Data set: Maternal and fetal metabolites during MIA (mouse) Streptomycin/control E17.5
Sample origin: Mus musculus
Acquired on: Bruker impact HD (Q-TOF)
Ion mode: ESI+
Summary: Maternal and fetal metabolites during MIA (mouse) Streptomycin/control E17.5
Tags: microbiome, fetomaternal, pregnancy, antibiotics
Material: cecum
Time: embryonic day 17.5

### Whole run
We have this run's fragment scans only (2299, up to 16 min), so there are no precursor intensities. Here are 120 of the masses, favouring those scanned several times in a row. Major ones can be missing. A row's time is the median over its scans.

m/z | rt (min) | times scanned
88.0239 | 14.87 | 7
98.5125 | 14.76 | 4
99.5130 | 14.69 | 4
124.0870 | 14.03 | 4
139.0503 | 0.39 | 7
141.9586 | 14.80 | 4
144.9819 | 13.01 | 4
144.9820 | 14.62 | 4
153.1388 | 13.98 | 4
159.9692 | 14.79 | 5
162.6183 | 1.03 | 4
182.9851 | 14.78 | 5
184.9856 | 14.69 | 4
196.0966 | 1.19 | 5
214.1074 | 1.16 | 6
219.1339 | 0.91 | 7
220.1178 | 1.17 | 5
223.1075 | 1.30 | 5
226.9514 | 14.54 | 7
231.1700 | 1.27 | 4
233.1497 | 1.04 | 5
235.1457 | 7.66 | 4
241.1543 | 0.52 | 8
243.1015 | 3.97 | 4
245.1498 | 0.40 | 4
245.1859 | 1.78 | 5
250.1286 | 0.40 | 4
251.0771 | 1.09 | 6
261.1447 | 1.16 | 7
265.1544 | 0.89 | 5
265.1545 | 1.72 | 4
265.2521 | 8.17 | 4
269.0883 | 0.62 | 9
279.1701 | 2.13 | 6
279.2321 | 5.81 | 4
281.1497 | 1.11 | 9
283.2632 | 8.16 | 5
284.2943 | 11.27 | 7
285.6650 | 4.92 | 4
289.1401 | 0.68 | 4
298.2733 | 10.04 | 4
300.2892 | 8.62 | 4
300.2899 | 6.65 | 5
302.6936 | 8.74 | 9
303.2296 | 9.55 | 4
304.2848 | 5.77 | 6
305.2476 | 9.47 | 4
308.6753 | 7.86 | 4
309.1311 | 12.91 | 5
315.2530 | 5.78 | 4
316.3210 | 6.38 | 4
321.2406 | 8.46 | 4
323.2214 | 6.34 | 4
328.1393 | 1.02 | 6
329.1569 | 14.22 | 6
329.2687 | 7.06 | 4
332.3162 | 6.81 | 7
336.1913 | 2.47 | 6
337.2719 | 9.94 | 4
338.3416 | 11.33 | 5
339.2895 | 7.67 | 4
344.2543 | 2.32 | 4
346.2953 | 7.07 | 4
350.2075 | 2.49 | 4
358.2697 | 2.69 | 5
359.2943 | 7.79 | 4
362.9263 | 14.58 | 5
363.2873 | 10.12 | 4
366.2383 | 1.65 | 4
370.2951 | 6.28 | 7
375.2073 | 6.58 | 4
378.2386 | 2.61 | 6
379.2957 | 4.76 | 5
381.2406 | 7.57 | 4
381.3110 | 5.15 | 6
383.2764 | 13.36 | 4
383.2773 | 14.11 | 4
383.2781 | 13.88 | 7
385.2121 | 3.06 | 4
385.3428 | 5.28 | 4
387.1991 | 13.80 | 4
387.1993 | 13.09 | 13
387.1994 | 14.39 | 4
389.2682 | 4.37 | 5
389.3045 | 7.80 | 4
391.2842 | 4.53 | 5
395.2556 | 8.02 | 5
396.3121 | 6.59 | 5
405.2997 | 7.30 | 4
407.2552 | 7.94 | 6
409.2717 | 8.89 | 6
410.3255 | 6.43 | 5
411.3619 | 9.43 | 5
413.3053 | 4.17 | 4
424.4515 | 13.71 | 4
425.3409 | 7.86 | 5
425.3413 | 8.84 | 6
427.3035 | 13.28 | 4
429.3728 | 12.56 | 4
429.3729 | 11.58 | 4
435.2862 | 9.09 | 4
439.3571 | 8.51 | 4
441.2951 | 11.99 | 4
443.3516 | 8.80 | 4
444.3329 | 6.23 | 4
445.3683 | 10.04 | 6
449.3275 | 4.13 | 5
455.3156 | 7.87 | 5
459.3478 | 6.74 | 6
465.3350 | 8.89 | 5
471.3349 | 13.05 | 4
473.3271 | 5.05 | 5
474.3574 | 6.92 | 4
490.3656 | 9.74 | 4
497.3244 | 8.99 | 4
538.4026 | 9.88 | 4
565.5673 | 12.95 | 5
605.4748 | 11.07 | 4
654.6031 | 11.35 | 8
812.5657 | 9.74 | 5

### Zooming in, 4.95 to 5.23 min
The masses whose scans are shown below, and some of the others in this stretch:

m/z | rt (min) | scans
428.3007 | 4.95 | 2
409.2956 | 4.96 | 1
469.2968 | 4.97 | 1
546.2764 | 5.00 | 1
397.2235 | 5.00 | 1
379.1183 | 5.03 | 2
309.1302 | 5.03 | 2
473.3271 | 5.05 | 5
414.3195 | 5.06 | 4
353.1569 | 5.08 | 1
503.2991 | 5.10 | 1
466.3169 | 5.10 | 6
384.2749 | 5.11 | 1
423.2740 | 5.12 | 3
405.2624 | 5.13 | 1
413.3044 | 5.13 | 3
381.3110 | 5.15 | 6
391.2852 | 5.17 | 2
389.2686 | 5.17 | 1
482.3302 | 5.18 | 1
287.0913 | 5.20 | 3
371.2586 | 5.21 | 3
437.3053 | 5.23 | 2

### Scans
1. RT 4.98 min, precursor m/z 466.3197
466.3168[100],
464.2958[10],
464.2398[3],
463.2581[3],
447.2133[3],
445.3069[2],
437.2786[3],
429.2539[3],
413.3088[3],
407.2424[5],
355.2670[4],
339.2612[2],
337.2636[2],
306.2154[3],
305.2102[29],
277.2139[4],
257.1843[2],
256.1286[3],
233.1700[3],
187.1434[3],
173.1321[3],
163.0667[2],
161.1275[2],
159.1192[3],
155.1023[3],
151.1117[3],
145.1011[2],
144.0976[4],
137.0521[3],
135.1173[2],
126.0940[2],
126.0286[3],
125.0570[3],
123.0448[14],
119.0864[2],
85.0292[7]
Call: Best ion formula, uncertain: C26H44NO6+. This scan alone may not settle the call. Estimated probability 0.87.
Annotated peaks: 466.3168 C26H44NO6+ precursor; 407.2424 C23H35O6+; 305.2102 C19H29O3+; 173.1321 C13H17+; 151.1117 C10H15O+; 145.1011 C11H13+; 135.1173 C10H15+; 123.0448 C7H7O2+; 119.0864 C9H11+; 85.0292 C4H5O2+

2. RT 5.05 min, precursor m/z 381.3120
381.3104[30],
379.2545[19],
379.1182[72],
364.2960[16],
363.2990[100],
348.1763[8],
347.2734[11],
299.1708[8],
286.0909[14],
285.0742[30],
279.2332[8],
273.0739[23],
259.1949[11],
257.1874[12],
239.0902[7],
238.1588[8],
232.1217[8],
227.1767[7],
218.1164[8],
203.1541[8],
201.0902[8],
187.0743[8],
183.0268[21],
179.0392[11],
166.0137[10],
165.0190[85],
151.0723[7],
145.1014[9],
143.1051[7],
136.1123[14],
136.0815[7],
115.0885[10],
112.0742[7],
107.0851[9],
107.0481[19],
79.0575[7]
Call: Best ion formula, uncertain: C22H41N2O3+. Much of the strong signal is not assigned to this ion.

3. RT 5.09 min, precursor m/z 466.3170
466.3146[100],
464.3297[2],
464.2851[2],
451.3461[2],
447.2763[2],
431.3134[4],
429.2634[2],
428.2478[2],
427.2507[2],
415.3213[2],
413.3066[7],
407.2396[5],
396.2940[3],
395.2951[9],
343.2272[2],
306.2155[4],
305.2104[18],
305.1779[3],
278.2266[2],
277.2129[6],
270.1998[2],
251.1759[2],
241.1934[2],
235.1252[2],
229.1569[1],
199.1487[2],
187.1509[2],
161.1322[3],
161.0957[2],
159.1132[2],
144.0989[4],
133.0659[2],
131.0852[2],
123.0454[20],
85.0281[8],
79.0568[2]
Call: Best ion formula, uncertain: C26H44NO6+. Estimated probability 0.80.
Annotated peaks: 466.3146 C26H44NO6+ precursor; 407.2396 C23H35O6+; 305.2104 C19H29O3+; 241.1934 C18H25+; 229.1569 C16H21O+; 199.1487 C15H19+; 161.1322 C12H17+; 161.0957 C11H13O+; 133.0659 C9H9O+; 131.0852 C10H11+; 123.0454 C7H7O2+; 85.0281 C4H5O2+

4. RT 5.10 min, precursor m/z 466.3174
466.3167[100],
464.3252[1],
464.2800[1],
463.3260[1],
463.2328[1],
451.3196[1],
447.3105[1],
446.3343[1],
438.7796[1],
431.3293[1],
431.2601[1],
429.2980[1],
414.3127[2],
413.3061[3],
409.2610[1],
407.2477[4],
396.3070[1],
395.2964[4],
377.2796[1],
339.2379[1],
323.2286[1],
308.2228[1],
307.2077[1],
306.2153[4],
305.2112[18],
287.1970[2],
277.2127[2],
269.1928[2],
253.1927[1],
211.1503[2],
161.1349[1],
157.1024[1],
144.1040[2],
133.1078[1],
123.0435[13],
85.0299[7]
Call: Best ion formula, uncertain: C26H44NO6+.

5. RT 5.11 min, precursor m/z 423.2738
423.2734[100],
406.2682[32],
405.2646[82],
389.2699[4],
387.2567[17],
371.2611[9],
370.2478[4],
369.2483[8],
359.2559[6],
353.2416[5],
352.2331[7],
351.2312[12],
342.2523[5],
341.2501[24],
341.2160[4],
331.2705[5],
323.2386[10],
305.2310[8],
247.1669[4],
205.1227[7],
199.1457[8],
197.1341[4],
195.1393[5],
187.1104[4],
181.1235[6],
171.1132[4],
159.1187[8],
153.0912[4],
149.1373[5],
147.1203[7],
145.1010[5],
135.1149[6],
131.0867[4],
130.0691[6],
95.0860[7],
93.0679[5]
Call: Likely formula C24H38O6 ([M+H]+, ion C24H39O6+). Estimated probability 0.90.
Annotated peaks: 423.2734 C24H39O6+ precursor; 405.2646 C24H37O5+; 359.2559 C23H35O3+; 351.2312 C24H31O2+; 341.2501 C23H33O2+; 323.2386 C23H31O+; 305.2310 C16H33O5+; 205.1227 C13H17O2+; 197.1341 C15H17+; 195.1393 C12H19O2+; 187.1104 C13H15O+; 181.1235 C11H17O2+; 153.0912 C9H13O2+; 145.1010 C11H13+; 131.0867 C10H11+; 95.0860 C7H11+

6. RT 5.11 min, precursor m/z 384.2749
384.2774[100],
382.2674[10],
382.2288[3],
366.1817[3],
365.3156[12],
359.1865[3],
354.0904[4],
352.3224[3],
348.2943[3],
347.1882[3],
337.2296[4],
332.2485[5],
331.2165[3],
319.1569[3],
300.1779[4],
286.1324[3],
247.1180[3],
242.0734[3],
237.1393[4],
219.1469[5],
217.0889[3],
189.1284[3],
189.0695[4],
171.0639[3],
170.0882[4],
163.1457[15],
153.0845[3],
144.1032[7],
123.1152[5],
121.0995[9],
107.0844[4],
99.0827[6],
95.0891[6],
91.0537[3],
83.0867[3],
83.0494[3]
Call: Best ion formula, uncertain: C21H38NO5+.

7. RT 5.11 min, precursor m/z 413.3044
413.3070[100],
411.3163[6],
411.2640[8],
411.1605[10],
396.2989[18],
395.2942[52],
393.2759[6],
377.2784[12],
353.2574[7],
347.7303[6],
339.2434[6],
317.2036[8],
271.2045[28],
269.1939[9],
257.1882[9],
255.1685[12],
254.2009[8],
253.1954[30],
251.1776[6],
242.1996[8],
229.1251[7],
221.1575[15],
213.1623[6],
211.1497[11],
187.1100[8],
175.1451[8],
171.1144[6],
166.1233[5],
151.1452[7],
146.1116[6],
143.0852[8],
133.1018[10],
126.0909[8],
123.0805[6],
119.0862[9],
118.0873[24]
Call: Ion formula C27H41O3+; adduct and structure open.

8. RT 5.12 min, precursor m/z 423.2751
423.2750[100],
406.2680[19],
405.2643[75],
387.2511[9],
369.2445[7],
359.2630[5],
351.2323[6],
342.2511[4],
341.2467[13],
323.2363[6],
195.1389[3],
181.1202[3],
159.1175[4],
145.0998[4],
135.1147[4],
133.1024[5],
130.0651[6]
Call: Likely formula C24H38O6 ([M+H]+, ion C24H39O6+). Estimated probability 0.90.
Annotated peaks: 423.2750 C24H39O6+ precursor; 405.2643 C24H37O5+; 387.2511 C24H35O4+; 369.2445 C24H33O3+; 351.2323 C24H31O2+; 341.2467 C23H33O2+; 323.2363 C23H31O+; 195.1389 C12H19O2+; 159.1175 C12H15+; 133.1024 C10H13+

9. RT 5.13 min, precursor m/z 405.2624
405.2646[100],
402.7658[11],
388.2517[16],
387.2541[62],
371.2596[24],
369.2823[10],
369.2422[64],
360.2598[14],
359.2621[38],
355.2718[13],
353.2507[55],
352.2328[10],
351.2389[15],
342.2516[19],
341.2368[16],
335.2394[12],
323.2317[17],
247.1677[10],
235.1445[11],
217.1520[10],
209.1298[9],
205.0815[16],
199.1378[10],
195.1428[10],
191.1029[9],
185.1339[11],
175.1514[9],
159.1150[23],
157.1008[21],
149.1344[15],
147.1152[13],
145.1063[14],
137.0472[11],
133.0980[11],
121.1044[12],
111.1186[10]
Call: Appears at about the same time as scan 5, and the two masses fit one molecule, C24H38O6, as [M+H]+ there and [M+H-H2O]+ here. So this ion is probably C24H37O5+.

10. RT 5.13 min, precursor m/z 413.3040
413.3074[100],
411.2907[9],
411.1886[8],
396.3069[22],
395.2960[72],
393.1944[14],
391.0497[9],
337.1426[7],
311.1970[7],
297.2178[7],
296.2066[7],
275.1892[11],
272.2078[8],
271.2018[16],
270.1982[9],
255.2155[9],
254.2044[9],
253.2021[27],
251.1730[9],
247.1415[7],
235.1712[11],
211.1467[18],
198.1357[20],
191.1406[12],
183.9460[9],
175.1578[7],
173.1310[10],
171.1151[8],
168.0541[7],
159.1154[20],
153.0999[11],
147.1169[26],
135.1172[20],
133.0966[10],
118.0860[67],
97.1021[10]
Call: Best ion formula, uncertain: C27H41O3+.

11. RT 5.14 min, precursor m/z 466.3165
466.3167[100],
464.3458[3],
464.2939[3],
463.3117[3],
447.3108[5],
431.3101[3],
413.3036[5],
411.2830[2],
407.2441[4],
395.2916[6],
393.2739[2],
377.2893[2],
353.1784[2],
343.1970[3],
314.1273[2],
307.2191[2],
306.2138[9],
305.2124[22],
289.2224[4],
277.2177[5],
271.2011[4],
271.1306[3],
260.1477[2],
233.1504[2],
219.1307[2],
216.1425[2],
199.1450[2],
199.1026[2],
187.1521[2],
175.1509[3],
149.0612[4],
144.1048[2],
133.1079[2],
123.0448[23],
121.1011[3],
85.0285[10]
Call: Ion formula C26H44NO6+; adduct and structure open. Estimated probability 0.92.
Annotated peaks: 466.3167 C26H44NO6+ precursor; 407.2441 C23H35O6+; 377.2893 C20H41O6+; 305.2124 C19H29O3+; 277.2177 C18H29O2+; 260.1477 C12H22NO5+; 123.0448 C7H7O2+; 121.1011 C9H13+; 85.0285 C4H5O2+

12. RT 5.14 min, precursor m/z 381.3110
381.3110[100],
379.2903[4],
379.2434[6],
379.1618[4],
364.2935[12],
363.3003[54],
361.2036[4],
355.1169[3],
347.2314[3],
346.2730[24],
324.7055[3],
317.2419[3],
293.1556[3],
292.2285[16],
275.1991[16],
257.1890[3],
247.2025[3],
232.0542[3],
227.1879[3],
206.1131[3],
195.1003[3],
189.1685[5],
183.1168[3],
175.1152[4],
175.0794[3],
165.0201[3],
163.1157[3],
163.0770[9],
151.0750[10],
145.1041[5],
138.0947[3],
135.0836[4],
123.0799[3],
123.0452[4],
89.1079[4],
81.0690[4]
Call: Likely formula C22H40N2O3 ([M+H]+, ion C22H41N2O3+). Estimated probability 0.78.
Annotated peaks: 381.3110 C22H41N2O3+ precursor; 363.3003 C22H39N2O2+; 346.2730 C22H36NO2+; 292.2285 C18H30NO2+; 247.2025 C12H27N2O3+; 195.1003 C11H15O3+; 183.1168 C14H15+; 151.0750 C9H11O2+; 123.0799 C8H11O+; 123.0452 C7H7O2+; 89.1079 C4H13N2+; 81.0690 C6H9+

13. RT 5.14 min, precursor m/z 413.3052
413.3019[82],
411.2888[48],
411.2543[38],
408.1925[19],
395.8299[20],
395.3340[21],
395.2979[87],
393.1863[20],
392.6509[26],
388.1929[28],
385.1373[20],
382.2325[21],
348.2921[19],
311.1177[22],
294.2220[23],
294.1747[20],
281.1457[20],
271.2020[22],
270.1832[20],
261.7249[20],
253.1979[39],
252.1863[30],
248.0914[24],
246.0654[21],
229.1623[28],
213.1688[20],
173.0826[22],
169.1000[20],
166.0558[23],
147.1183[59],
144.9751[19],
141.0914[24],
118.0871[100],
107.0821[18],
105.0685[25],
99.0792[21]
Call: Ion formula C27H41O3+; adduct and structure open. This scan alone may not settle the call. Much of the strong signal is not assigned to this ion.

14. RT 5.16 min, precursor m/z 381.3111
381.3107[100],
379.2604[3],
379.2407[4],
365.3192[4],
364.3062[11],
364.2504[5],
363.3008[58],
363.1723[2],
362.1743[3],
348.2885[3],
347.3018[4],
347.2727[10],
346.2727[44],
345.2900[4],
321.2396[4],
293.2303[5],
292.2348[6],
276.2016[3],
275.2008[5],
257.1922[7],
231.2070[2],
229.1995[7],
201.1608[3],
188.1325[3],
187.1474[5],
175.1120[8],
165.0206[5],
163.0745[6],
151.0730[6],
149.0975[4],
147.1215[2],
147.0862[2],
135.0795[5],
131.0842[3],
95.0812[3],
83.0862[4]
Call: Best ion formula, uncertain: C22H41N2O3+. Estimated probability 0.82.
Annotated peaks: 381.3107 C22H41N2O3+ precursor; 363.3008 C22H39N2O2+; 346.2727 C22H36NO2+; 345.2900 C22H37N2O+; 231.2070 C12H27N2O2+; 201.1608 C10H21N2O2+; 187.1474 C14H19+; 175.1120 C12H15O+; 163.0745 C10H11O2+; 135.0795 C9H11O+; 131.0842 C10H11+; 83.0862 C6H11+

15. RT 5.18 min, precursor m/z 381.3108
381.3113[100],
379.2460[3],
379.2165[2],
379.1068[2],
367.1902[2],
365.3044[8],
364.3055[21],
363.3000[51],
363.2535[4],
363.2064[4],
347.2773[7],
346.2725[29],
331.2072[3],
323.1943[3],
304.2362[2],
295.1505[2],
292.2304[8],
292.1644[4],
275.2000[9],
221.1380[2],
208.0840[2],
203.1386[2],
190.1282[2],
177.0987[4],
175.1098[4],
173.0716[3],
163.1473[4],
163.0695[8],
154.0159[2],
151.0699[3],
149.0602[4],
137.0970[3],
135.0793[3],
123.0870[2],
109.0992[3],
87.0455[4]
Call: Likely formula C22H40N2O3 ([M+H]+, ion C22H41N2O3+). Estimated probability 0.75.
Annotated peaks: 381.3113 C22H41N2O3+ precursor; 363.3000 C22H39N2O2+; 346.2725 C22H36NO2+; 203.1386 C9H19N2O3+; 163.1473 C12H19+; 149.0602 C9H9O2+; 137.0970 C9H13O+; 135.0793 C9H11O+

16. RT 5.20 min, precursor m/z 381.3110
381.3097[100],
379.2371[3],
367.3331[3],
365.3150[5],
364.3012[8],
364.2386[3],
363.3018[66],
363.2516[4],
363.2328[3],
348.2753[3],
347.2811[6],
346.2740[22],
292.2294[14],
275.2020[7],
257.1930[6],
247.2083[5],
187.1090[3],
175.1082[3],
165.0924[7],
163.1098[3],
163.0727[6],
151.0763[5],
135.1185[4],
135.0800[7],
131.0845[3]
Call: Best ion formula, uncertain: C22H41N2O3+. Estimated probability 0.82.
Annotated peaks: 381.3097 C22H41N2O3+ precursor; 363.3018 C22H39N2O2+; 346.2740 C22H36NO2+; 292.2294 C18H30NO2+; 187.1090 C8H15N2O3+; 175.1082 C7H15N2O3+; 165.0924 C10H13O2+; 151.0763 C9H11O2+; 135.0800 C9H11O+; 131.0845 C10H11+

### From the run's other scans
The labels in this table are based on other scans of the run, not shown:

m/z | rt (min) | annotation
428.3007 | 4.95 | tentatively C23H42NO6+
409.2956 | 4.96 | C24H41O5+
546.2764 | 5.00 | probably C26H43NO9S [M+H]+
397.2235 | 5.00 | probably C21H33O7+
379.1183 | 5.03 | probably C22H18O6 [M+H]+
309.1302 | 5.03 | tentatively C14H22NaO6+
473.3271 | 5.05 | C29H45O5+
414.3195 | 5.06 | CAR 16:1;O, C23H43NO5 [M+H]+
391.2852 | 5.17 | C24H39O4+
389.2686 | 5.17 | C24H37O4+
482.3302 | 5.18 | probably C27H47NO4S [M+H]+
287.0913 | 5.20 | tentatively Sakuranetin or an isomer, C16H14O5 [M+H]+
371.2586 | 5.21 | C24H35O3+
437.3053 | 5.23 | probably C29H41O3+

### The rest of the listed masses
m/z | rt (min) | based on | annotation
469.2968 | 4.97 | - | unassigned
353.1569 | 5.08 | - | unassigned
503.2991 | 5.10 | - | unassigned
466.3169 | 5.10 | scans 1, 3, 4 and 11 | tentatively C26H44NO6+
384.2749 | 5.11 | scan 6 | tentatively C21H38NO5+
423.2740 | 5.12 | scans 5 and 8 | probably C24H38O6 [M+H]+
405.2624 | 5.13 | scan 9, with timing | probably [M+H-H2O]+ of the molecule that gives 423.2740 (C24H38O6)
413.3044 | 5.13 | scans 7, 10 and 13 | probably C27H41O3+
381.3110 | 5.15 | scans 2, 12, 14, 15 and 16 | probably C22H40N2O3 [M+H]+

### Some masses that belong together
- At 5.12 min, 2 masses probably come from one molecule, C24H38O6: 423.2740 [M+H]+ and 405.2624 [M+H-H2O]+.